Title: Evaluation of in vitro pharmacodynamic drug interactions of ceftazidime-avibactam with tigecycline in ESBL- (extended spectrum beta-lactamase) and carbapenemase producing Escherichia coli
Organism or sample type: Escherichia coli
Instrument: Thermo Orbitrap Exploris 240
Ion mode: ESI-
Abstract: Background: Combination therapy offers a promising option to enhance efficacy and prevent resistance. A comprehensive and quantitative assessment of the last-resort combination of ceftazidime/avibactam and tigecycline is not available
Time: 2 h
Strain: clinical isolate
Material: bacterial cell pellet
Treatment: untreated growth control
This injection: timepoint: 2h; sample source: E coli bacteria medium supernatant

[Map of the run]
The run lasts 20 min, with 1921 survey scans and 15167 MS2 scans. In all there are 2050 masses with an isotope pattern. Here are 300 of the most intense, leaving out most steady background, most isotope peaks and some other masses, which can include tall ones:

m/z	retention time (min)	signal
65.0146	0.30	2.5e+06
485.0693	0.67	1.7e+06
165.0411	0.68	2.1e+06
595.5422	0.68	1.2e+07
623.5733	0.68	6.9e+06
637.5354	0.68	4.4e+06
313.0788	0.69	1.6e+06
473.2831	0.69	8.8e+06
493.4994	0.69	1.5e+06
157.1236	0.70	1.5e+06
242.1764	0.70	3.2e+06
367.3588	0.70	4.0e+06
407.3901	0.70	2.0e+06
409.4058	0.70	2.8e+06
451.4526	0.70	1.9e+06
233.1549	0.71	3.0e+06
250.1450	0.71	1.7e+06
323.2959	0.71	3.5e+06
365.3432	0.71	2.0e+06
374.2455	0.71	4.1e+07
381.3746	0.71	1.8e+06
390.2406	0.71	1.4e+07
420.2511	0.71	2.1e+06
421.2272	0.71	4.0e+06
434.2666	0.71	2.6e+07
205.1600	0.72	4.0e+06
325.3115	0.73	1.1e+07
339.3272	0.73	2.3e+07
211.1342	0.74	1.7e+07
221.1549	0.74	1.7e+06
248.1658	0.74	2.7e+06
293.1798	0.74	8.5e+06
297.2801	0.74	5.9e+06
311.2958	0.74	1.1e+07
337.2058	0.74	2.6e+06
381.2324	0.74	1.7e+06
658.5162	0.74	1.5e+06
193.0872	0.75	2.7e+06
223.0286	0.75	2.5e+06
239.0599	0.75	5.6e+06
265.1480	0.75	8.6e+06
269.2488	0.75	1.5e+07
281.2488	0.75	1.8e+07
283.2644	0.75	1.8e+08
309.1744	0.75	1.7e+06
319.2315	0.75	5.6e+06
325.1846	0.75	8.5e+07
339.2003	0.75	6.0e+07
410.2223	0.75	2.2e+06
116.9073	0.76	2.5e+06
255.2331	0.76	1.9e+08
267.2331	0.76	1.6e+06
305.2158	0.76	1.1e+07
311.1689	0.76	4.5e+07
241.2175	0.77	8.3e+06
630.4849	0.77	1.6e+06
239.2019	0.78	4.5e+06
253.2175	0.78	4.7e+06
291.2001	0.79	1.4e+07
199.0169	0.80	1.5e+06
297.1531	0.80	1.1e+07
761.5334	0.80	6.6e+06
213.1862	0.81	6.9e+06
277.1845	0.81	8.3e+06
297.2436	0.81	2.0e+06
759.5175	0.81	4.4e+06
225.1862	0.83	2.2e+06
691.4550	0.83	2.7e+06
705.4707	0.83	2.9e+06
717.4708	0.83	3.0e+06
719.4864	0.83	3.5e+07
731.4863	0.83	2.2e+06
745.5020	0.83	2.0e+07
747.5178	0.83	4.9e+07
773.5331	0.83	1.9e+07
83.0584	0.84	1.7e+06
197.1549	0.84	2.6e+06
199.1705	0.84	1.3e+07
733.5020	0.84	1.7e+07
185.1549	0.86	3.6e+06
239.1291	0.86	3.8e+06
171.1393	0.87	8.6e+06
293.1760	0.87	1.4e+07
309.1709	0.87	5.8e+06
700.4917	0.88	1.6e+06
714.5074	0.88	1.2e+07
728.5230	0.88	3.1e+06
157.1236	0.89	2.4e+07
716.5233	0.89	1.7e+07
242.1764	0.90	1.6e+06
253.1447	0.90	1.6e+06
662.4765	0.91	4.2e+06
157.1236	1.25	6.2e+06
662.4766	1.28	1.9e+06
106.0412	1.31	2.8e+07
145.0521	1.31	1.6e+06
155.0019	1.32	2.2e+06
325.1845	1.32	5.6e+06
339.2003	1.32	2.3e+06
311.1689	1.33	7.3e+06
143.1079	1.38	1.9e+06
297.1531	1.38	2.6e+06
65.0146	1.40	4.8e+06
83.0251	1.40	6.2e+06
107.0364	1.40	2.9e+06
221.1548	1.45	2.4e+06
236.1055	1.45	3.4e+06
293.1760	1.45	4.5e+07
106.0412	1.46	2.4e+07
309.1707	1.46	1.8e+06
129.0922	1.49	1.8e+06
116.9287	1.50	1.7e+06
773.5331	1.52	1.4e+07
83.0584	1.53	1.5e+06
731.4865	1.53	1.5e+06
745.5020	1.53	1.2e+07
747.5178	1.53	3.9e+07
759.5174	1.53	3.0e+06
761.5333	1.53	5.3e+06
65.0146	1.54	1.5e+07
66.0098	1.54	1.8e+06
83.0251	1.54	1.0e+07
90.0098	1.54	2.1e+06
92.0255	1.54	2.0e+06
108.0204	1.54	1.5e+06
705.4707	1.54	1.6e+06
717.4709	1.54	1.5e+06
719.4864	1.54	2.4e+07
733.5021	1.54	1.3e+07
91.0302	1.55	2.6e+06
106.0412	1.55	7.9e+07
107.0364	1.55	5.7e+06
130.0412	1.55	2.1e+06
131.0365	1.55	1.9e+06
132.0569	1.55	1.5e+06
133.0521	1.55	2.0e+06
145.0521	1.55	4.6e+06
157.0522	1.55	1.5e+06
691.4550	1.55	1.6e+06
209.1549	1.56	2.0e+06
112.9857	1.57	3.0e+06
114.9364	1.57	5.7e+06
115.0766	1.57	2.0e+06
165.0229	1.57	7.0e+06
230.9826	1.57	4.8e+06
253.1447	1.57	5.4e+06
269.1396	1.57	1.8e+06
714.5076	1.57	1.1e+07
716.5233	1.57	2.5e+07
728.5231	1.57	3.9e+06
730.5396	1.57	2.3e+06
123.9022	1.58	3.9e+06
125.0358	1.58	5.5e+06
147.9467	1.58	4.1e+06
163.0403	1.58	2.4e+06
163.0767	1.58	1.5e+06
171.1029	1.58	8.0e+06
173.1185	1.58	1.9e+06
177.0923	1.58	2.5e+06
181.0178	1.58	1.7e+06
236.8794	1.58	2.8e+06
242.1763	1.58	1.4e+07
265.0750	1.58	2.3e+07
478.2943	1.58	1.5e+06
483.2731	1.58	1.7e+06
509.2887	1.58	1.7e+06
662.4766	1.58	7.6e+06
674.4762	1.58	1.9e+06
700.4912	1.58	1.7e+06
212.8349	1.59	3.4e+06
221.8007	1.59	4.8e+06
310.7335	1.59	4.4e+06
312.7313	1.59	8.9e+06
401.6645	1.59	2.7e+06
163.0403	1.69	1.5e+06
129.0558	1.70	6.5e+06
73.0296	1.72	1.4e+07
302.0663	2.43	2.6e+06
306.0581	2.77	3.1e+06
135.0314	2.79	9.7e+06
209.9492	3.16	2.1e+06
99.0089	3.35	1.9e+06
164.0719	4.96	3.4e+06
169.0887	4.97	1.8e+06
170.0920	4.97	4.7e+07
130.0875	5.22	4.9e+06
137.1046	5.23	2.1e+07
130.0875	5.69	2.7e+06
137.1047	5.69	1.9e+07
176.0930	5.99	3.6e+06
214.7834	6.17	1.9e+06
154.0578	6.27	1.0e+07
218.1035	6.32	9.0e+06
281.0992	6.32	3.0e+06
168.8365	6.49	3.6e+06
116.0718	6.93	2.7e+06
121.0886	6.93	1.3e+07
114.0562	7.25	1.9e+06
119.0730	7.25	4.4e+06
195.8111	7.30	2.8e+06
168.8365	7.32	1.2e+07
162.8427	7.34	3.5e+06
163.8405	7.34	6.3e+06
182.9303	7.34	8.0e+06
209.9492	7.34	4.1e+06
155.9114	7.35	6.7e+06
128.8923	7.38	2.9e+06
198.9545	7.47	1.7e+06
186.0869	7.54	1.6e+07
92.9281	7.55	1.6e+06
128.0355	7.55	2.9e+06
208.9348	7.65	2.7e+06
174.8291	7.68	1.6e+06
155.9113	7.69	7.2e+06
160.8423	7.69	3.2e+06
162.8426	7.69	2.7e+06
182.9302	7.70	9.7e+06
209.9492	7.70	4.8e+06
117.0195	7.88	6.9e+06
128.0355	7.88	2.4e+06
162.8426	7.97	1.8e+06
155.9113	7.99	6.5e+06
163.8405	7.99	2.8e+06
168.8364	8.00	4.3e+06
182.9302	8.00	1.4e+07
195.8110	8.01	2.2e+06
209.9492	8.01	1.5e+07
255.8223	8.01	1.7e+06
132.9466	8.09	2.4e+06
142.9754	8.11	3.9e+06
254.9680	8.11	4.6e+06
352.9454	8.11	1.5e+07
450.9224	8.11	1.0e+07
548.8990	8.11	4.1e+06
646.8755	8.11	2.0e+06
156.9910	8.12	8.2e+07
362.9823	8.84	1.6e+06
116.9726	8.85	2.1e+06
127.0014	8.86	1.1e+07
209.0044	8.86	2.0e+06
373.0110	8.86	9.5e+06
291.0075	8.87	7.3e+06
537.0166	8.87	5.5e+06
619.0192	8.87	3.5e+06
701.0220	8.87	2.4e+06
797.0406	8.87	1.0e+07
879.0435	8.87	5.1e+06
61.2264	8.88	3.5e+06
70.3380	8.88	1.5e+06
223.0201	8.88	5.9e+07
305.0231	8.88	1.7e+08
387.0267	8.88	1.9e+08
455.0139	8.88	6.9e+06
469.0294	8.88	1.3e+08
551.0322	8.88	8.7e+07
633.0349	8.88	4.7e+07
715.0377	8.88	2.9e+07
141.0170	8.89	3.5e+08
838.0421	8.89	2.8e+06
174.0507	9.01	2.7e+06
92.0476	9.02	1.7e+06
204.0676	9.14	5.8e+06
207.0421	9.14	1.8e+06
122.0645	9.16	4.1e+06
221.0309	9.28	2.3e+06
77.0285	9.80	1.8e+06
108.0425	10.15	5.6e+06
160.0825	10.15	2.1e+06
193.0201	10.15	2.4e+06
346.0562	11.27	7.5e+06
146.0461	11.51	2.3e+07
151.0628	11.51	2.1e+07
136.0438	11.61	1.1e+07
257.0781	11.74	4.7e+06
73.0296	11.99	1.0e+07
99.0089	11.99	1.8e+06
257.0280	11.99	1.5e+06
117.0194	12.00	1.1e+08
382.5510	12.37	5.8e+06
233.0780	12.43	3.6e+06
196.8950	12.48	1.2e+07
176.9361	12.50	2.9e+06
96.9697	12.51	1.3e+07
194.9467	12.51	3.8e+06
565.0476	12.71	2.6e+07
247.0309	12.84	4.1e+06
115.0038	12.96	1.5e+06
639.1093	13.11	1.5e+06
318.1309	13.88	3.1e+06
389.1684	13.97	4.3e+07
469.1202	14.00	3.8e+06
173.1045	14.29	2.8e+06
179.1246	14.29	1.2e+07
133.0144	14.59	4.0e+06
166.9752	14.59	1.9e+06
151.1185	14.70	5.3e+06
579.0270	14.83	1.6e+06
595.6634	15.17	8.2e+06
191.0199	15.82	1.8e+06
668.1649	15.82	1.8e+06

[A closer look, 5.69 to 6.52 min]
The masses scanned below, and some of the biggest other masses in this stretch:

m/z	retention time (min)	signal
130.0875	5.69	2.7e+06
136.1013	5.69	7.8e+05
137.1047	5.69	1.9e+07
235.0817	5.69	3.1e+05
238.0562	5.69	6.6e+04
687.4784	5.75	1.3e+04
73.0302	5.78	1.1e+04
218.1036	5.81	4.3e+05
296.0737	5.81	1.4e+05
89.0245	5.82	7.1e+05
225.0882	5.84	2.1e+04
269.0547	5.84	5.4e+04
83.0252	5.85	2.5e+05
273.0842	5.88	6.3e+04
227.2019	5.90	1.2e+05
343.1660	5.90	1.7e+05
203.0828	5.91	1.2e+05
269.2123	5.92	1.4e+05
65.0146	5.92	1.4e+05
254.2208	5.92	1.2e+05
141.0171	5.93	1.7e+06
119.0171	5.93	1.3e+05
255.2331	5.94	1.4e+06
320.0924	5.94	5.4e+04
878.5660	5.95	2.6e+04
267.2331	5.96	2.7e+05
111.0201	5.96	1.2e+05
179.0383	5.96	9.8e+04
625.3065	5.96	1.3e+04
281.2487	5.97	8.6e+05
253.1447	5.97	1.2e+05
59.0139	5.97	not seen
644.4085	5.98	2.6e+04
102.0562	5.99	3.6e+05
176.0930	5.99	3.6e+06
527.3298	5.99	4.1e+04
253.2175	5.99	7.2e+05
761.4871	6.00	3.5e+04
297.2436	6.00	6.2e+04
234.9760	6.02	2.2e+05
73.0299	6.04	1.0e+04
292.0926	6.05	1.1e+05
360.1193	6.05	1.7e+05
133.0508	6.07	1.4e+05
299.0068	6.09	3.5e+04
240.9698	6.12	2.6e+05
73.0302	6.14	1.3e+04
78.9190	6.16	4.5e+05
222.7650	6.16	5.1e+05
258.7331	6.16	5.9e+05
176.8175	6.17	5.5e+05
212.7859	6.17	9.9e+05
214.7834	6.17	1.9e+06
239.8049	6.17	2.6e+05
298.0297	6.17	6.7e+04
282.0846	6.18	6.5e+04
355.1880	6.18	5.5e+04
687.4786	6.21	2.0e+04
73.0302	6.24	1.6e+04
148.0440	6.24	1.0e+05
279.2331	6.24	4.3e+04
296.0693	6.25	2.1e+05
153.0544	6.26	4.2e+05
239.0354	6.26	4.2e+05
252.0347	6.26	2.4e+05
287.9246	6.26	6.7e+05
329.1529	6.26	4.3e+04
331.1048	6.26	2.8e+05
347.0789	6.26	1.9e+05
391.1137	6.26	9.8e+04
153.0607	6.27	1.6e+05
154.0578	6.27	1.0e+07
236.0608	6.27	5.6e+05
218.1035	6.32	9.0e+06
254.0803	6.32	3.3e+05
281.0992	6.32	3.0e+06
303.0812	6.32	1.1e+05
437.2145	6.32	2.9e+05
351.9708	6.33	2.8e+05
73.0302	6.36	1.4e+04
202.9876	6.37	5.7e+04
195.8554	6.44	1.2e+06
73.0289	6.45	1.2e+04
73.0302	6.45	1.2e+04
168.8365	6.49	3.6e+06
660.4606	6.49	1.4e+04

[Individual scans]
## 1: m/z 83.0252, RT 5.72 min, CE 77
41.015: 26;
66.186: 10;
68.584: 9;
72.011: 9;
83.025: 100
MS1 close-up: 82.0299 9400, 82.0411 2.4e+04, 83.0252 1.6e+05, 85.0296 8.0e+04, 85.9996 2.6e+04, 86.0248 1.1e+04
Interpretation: The ion is C3H3N2O-. This scan alone may not settle the call.

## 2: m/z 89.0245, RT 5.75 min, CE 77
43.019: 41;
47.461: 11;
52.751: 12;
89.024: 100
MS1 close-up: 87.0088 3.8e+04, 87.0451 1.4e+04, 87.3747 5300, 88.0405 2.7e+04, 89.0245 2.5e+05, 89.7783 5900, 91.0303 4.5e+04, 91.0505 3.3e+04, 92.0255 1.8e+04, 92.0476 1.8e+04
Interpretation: The ion is C3H5O3-. This scan alone may not settle the call. Estimated probability 0.98.
Assigned peaks:
- 89.024: C3H5O3- (precursor)
- 43.019: C2H3O- loss of CH2O2

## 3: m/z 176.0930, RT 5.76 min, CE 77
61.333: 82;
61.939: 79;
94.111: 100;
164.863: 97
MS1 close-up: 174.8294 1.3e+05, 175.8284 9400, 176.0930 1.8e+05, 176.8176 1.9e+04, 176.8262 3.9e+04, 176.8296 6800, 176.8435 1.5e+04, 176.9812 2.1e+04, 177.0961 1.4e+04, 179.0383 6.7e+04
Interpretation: The ion is C7H14NO4-. Some main peaks are unassigned, so the spectrum may be mixed.

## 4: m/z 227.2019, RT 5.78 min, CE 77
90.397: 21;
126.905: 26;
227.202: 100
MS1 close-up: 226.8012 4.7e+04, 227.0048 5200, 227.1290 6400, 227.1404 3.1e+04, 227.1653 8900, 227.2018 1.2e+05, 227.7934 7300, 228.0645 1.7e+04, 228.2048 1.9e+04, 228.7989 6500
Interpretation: The ion is C14H27O2-. This scan alone may not settle the call.

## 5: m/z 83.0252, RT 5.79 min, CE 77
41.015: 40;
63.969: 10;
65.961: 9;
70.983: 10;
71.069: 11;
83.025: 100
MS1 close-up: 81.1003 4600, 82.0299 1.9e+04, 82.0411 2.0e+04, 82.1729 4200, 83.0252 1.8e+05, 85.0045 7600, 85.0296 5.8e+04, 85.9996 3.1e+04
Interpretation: The ion is C3H3N2O-. Estimated probability 1.00.
Structure candidates for C3H4N2O [M-H]-, most likely first:
- 28% 1,3-Dihydroimidazol-2-one, O=c1[nH]cc[nH]1
- 6% Cyanoacetamide, N#CCC(N)=O
- 6% 4H-1,3-oxazol-5-imine, N=C1CN=CO1
- 60% not listed

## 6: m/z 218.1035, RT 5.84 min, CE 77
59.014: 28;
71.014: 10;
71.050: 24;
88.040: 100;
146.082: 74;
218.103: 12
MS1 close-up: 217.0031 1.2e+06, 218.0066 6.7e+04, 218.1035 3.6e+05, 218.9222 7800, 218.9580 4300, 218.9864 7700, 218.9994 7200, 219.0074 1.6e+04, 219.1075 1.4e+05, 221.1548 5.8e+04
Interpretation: pantothenic acid, C9H17NO5, [M-H]-, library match (level 2). SMILES CC(C)(CO)C(O)C(=O)NCCC(=O)O. Compound class: Organooxygen compounds.
Assigned peaks:
- 218.103: C9H16NO5- (precursor)
- 146.082: C6H12NO3- from *NC(=O)C(O)C(C)(C)CO
- 88.040: C3H6NO2-
- 71.050: C4H7O- from *C(C)(C)CO
- 71.014: C3H3O2-
- 59.014: C2H3O2- acetate or sugar cross-ring ion

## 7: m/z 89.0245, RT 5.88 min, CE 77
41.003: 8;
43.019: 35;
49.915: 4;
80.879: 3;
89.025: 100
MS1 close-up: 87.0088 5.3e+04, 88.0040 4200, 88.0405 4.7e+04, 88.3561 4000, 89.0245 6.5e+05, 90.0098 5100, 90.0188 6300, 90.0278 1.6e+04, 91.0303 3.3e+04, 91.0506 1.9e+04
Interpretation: The ion is C3H5O3-. Estimated probability 1.00.
Assigned peaks:
- 89.025: C3H5O3- (precursor)
- 43.019: C2H3O- loss of CH2O2
- 41.003: C2HO- loss of CH4O2

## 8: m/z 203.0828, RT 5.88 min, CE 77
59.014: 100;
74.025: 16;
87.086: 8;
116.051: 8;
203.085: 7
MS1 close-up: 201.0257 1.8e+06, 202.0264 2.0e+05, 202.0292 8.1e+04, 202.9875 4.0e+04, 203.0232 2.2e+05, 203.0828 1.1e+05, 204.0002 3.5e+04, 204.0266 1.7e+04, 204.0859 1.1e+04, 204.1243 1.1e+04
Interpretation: Likely formula C11H12N2O2 ([M-H]-, ion C11H11N2O2-). Estimated probability 0.96.
Assigned peaks:
- 203.085: C11H11N2O2- (precursor)
- 116.051: C8H6N- loss of C3H5NO2
- 74.025: C2H4NO2-
- 59.014: C2H3O2-
Structure candidates for C11H12N2O2 [M-H]-, most likely first:
- 10% Tryptophan, NC(Cc1c[nH]c2ccccc12)C(=O)O
- 90% not listed

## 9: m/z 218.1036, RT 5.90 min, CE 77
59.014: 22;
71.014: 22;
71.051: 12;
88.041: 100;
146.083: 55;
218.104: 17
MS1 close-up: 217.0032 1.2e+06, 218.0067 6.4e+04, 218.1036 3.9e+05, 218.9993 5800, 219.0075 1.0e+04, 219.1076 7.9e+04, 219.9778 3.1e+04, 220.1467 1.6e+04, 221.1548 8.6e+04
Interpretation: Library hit: pantothenic acid; C9H17NO5; [M-H]-; CC(C)(CO)C(O)C(=O)NCCC(=O)O. (Organic oxygen compounds > Organooxygen compounds).
Assigned peaks:
- 218.104: C9H16NO5- (precursor)
- 146.083: C6H12NO3- from *NC(=O)C(O)C(C)(C)CO
- 88.041: C3H6NO2-
- 71.051: C4H7O- from *C(C)(C)CO
- 71.014: C3H3O2-
- 59.014: C2H3O2- acetate or sugar cross-ring ion

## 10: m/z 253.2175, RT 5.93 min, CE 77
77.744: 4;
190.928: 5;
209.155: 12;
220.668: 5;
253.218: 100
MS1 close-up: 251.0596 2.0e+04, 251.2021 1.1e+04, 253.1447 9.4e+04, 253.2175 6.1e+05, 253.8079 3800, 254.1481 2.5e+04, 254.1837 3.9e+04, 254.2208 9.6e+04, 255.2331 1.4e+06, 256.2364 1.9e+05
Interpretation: The ion is C16H29O2-. This scan alone may not settle the call.

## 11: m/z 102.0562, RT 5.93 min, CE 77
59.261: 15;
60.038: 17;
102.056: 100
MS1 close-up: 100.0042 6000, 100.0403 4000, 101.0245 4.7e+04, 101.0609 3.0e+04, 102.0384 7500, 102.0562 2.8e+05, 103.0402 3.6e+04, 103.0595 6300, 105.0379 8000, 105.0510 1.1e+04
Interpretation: The ion is C4H8NO2-. This scan alone may not settle the call.

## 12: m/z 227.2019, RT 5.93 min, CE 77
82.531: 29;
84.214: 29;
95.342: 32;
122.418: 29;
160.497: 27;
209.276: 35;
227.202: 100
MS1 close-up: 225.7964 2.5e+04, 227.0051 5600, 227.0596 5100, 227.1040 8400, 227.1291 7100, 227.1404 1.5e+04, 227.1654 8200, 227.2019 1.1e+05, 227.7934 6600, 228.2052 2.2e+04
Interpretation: The ion is C14H27O2-. This scan alone may not settle the call. Some main peaks are unassigned, so the spectrum may be mixed.

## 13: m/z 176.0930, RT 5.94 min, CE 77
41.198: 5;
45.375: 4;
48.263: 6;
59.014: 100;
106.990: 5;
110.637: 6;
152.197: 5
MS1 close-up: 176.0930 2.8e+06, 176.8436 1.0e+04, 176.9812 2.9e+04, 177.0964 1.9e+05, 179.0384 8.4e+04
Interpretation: The ion is C7H14NO4-. Estimated probability 0.98.
Assigned peaks:
- 59.014: C2H3O2-

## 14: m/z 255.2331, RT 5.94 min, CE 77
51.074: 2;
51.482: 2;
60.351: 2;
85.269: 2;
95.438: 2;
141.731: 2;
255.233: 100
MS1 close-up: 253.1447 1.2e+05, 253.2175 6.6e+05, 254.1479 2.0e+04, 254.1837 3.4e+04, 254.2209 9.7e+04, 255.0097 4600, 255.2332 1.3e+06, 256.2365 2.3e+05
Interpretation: The ion is C16H31O2-. This scan alone may not settle the call.

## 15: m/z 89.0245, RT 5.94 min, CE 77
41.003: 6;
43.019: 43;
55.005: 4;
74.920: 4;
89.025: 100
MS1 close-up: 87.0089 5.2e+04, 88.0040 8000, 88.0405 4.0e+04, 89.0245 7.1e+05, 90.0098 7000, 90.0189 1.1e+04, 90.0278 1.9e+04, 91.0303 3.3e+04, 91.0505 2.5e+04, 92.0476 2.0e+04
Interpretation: The ion is C3H5O3-. Estimated probability 1.00.
Assigned peaks:
- 89.025: C3H5O3- (precursor)
- 43.019: C2H3O- loss of CH2O2
- 41.003: C2HO- loss of CH4O2

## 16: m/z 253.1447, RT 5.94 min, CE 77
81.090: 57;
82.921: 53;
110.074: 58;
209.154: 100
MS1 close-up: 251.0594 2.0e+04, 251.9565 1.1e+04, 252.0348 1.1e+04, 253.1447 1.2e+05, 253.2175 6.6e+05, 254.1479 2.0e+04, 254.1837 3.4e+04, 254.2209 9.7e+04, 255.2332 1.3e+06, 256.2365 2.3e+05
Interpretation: Likely formula C14H22O4 ([M-H]-, ion C14H21O4-). Estimated probability 0.78. The spectrum may be mixed.
Assigned peaks:
- 209.154: C13H21O2- loss of CO2
Structure candidates for C14H22O4 [M-H]-, most likely first:
- 36% C=C1C(=O)OC(CCCCCCCC)C1C(=O)O
- 4% 4-methyl-2-octyl-5-oxo-2H-furan-3-carboxylic acid, CCCCCCCCC1OC(=O)C(C)=C1C(=O)O
- 60% not listed

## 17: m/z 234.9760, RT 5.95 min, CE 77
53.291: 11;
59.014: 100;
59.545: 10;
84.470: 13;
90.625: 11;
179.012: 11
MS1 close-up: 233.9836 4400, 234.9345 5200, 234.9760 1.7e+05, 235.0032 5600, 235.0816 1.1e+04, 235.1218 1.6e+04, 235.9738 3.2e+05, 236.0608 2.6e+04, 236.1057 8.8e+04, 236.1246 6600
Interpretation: Reads as inorganic or metal-containing ion. This scan alone may not settle the call. Estimated probability 0.78.

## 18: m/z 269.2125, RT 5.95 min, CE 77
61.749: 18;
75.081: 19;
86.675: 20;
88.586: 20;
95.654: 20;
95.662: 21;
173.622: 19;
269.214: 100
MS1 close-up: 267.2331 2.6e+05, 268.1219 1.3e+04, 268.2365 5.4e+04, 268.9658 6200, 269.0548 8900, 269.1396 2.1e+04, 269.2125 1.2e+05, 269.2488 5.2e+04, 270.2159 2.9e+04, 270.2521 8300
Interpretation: The ion is C16H29O3-. This scan alone may not settle the call.

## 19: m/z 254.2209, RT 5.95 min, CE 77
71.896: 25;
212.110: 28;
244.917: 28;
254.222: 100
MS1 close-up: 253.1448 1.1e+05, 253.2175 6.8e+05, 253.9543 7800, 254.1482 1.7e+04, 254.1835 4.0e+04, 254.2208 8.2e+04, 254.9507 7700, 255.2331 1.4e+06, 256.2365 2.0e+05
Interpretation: The ion is C16H29O2-. The selected precursor is its M+1 isotope peak.

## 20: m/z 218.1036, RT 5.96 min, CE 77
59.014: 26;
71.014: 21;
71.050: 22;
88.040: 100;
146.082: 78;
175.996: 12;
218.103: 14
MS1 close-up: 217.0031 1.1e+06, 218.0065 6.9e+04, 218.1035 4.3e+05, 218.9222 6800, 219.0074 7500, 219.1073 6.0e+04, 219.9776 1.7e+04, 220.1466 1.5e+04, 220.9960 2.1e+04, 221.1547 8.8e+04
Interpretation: C9H17NO5, seen as [M-H]-. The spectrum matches pantothenic acid, CC(C)(CO)C(O)C(=O)NCCC(=O)O (MSI level 2). (Organic oxygen compounds > Organooxygen compounds).
Assigned peaks:
- 218.103: C9H16NO5- (precursor)
- 146.082: C6H12NO3- from *NC(=O)C(O)C(C)(C)CO
- 88.040: C3H6NO2-
- 71.050: C4H7O- from *C(C)(C)CO
- 71.014: C3H3O2-
- 59.014: C2H3O2- acetate or sugar cross-ring ion

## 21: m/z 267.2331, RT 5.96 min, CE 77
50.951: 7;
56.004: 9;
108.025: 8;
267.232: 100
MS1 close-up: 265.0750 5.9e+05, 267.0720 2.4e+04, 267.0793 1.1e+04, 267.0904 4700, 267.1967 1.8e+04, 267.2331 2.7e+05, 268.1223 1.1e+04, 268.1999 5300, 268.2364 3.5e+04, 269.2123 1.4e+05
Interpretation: Tentative composition C17H31O2-.

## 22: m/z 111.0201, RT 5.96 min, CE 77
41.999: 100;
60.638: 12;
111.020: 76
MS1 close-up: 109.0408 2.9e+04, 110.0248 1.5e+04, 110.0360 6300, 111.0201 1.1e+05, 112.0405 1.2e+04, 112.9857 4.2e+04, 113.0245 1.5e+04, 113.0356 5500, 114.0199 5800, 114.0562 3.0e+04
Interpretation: The ion is C4H3N2O2-. This scan alone may not settle the call. Estimated probability 0.98.
Assigned peaks:
- 111.020: C4H3N2O2- (precursor)
- 41.999: CNO- loss of C3H3NO

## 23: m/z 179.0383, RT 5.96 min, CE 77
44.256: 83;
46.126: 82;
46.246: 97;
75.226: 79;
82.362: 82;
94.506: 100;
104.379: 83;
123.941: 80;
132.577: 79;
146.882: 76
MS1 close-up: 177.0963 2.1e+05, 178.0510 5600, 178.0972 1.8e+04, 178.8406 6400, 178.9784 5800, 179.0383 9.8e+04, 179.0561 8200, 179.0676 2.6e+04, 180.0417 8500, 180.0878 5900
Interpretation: Tentative composition C6H11O4S-. Another ion of the same compound would help confirm this. Some main peaks are unassigned, so the spectrum may be mixed.

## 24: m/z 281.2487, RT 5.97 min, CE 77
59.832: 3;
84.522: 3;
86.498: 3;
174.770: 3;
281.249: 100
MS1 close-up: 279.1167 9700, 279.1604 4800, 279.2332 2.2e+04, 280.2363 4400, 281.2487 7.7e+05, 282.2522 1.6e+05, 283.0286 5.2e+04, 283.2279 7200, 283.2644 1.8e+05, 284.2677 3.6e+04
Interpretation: The ion is C18H33O2-. This scan alone may not settle the call.

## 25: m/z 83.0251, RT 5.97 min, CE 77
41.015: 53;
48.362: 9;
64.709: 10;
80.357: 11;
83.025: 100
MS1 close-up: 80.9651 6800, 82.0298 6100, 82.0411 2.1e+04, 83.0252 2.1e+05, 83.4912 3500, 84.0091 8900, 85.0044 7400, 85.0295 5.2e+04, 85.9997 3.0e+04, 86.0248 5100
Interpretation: The ion is C3H3N2O-. This scan alone may not settle the call. Estimated probability 0.98.
Structure candidates for C3H4N2O [M-H]-, most likely first:
- 26% 1,3-Dihydroimidazol-2-one, O=c1[nH]cc[nH]1
- 3% Cyanoacetamide, N#CCC(N)=O
- 3% 4H-1,3-oxazol-5-imine, N=C1CN=CO1
- 68% not listed

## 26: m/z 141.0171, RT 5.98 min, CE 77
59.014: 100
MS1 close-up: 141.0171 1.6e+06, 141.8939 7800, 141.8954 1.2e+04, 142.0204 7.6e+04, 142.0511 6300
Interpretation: The ion is C4H6NaO4-. Another ion of the same compound would help confirm this. Estimated probability 0.90.
Assigned peaks:
- 59.014: C2H3O2- loss of C2H3NaO2

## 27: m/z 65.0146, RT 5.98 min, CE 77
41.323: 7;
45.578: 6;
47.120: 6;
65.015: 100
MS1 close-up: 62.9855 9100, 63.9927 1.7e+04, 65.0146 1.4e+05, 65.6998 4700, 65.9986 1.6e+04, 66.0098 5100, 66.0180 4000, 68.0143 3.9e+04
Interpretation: The ion is C3HN2-. This scan alone may not settle the call.

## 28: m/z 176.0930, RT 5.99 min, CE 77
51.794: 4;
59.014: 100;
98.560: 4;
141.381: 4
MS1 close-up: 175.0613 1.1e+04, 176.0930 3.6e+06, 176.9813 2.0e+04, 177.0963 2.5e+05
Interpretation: The ion is C7H14NO4-. This scan alone may not settle the call. Estimated probability 0.97.
Assigned peaks:
- 59.014: C2H3O2-

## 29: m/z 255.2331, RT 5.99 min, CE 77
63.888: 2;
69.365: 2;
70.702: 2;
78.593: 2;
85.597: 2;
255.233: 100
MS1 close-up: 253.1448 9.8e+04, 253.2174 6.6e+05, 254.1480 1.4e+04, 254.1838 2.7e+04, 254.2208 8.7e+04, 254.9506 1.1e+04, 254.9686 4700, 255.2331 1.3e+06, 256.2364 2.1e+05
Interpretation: The ion is C16H31O2-. This scan alone may not settle the call.

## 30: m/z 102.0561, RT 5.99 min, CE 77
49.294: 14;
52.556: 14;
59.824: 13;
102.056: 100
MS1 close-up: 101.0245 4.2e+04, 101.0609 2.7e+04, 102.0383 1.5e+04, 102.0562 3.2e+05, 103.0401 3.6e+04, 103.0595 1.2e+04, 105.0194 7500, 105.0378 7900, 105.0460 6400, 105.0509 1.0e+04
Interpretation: The ion is C4H8NO2-. This scan alone may not settle the call.

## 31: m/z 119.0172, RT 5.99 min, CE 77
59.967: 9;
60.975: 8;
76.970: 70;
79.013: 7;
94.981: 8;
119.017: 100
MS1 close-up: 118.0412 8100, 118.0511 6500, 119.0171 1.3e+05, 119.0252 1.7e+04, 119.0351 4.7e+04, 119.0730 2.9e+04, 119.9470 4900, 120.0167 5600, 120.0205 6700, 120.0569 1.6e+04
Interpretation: Tentative composition C4H7O2S-. Estimated probability 0.51. Likely class: Sulfonyls.
Assigned peaks:
- 119.017: C4H7O2S- (precursor)
- 76.970: CHO2S- loss of C3H6
- 60.975: CHOS- loss of C3H6O

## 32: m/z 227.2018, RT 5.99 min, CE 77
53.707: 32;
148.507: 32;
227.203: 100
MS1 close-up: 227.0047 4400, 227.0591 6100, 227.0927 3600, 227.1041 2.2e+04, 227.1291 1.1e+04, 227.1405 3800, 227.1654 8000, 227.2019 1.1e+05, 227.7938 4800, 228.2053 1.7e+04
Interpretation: The ion is C14H27O2-. This scan alone may not settle the call.

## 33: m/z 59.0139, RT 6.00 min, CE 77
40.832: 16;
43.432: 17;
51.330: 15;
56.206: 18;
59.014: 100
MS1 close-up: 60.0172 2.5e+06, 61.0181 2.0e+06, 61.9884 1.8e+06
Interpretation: Tentative composition C2H3O2-. May be an in-source fragment.

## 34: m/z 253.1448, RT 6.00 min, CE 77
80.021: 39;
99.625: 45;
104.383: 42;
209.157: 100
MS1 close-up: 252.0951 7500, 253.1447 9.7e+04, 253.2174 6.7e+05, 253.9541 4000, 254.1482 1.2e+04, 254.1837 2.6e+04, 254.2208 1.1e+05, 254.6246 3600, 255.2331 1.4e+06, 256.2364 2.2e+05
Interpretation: The ion is C14H21O4-. This scan alone may not settle the call. The spectrum may be mixed.

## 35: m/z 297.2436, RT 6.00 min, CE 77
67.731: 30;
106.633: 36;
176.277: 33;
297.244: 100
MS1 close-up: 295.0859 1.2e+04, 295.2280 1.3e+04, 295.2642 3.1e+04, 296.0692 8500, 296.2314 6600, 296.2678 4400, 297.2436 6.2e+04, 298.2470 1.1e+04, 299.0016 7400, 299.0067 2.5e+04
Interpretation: The ion is C18H33O3-. This scan alone may not settle the call.

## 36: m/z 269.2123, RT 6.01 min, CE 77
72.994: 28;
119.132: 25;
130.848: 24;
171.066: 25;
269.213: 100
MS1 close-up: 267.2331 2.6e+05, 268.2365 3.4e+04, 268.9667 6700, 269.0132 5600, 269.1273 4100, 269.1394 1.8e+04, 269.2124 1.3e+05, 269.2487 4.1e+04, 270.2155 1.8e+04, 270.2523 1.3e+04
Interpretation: The ion is C16H29O3-.

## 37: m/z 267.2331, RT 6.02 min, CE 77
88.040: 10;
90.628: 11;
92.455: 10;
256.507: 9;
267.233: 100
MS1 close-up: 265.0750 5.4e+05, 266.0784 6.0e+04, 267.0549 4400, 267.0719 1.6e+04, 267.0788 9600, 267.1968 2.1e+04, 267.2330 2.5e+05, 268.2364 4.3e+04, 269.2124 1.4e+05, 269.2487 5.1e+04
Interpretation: Tentative composition C17H31O2-. This scan alone may not settle the call.

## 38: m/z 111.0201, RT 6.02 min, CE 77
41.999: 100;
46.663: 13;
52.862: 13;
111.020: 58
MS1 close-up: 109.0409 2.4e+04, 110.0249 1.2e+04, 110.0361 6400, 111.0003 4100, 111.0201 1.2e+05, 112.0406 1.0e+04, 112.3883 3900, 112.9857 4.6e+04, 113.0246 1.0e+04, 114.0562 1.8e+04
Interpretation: The ion is C4H3N2O2-. This scan alone may not settle the call. Estimated probability 0.98.
Assigned peaks:
- 111.020: C4H3N2O2- (precursor)
- 41.999: CNO- loss of C3H3NO

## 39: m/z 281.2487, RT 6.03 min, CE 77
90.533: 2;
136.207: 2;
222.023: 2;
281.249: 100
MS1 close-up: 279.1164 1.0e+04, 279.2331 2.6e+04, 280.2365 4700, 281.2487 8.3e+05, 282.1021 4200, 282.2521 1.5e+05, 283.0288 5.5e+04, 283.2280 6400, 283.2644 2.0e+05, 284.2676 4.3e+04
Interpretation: The ion is C18H33O2-. This scan alone may not settle the call.

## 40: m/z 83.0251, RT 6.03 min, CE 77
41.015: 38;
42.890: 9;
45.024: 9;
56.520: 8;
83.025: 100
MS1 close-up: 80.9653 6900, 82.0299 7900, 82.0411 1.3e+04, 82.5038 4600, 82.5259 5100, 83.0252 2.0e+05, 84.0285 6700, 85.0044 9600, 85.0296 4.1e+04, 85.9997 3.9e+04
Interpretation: The ion is C3H3N2O-. Estimated probability 1.00.
Structure candidates for C3H4N2O [M-H]-, most likely first:
- 10% 1,3-Dihydroimidazol-2-one, O=c1[nH]cc[nH]1
- 7% Cyanoacetamide, N#CCC(N)=O
- 5% 4H-1,3-oxazol-5-imine, N=C1CN=CO1
- 3% 3-iminoazetidin-2-one, N=C1CNC1=O
- 75% not listed

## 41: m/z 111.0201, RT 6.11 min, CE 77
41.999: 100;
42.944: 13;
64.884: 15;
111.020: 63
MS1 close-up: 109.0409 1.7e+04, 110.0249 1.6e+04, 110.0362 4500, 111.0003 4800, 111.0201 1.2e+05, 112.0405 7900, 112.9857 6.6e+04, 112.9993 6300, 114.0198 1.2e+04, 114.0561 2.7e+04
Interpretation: The ion is C4H3N2O2-. Estimated probability 1.00.
Assigned peaks:
- 111.020: C4H3N2O2- (precursor)
- 41.999: CNO- loss of C3H3NO

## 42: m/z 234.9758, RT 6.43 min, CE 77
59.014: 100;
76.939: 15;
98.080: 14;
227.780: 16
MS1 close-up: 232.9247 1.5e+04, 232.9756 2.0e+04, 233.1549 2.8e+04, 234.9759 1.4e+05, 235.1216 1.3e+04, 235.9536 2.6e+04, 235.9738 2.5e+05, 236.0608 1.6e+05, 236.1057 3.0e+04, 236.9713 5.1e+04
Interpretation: Reads as inorganic or metal-containing ion. This scan alone may not settle the call. Estimated probability 0.78.

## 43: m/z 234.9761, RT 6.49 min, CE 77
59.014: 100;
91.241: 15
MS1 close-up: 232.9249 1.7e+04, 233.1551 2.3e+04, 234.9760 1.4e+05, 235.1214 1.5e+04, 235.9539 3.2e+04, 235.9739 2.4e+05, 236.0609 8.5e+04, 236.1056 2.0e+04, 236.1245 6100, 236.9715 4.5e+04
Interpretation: Reads as inorganic or metal-containing ion. This scan alone may not settle the call. Estimated probability 0.78.

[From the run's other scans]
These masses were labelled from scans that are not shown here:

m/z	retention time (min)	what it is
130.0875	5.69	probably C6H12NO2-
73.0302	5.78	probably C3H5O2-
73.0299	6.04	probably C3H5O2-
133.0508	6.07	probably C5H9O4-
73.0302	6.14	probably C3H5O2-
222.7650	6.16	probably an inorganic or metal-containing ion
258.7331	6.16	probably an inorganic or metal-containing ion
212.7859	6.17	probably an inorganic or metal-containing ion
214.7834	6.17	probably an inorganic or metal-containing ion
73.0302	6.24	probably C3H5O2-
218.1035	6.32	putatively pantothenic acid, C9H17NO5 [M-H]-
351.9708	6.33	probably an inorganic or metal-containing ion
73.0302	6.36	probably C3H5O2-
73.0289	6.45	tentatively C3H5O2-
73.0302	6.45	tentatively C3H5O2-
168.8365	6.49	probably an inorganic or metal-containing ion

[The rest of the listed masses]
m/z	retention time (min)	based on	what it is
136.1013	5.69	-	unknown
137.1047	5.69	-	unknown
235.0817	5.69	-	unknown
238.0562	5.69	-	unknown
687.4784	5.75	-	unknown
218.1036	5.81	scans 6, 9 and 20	putatively pantothenic acid, C9H17NO5 [M-H]-
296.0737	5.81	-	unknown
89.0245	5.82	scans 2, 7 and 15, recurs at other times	probably C3H5O3- (perhaps background, or a peak's tail)
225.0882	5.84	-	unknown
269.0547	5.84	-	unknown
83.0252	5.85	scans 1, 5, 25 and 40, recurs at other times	probably C3H3N2O- (perhaps background, or a peak's tail)
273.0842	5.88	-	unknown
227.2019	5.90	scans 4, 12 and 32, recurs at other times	probably C14H27O2- (perhaps background, or a peak's tail)
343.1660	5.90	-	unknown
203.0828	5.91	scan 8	probably C11H12N2O2 [M-H]-
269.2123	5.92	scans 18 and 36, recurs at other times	probably C16H29O3- (perhaps background, or a peak's tail)
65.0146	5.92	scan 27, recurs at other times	probably C3HN2- (perhaps background, or a peak's tail)
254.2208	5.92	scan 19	perhaps an isotope peak of C16H29O2-
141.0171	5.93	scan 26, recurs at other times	probably C4H6NaO4- (perhaps background, or a peak's tail)
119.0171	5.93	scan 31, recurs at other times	tentatively C4H7O2S- (perhaps background, or a peak's tail)
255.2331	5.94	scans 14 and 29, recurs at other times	probably C16H31O2- (perhaps background, or a peak's tail)
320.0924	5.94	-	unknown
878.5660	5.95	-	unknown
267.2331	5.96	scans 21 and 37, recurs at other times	tentatively C17H31O2- (perhaps background, or a peak's tail)
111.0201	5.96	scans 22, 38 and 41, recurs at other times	probably C4H3N2O2- (perhaps background, or a peak's tail)
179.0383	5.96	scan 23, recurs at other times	tentatively C6H11O4S- (the spectrum may be mixed) (perhaps background, or a peak's tail)
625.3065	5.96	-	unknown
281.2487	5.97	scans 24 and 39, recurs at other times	probably C18H33O2- (perhaps background, or a peak's tail)
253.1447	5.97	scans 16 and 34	probably C14H22O4 [M-H]- (the spectrum may be mixed)
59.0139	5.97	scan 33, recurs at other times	tentatively C2H3O2- (not in the survey scan, so doubtful) (perhaps background, or a peak's tail)
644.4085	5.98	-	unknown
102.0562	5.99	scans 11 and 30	probably C4H8NO2-
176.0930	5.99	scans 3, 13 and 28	probably C7H14NO4- (the spectrum may be mixed)
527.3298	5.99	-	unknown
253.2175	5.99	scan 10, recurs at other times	probably C16H29O2- (perhaps background, or a peak's tail)
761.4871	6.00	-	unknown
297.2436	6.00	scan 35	probably C18H33O3-
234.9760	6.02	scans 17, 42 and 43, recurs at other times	probably an inorganic or metal-containing ion (perhaps background, or a peak's tail)
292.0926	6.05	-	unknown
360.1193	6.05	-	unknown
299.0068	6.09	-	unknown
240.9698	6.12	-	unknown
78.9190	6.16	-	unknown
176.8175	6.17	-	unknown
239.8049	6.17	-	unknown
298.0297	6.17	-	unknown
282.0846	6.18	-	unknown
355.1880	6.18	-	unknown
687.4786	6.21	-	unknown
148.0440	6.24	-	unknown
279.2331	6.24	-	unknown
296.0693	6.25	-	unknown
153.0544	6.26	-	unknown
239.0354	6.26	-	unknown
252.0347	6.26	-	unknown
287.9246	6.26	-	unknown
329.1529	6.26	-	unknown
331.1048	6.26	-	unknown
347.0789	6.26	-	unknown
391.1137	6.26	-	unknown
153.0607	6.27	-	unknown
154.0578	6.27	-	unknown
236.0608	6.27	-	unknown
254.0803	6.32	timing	probably [M+Cl]- of the molecule that gives 218.1035 (putatively pantothenic acid)
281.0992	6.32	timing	probably [M+NO3]- of the molecule that gives 218.1035 (putatively pantothenic acid)
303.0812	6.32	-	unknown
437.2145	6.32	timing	probably [2M-H]- of the molecule that gives 218.1035 (putatively pantothenic acid)
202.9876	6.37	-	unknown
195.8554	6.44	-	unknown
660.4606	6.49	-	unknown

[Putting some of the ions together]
- At 6.32 min, 4 masses probably come from one molecule, putatively pantothenic acid (C9H17NO5): 218.1035 [M-H]-, 254.0803 [M+Cl]-, 281.0992 [M+NO3]- and 437.2145 [2M-H]-.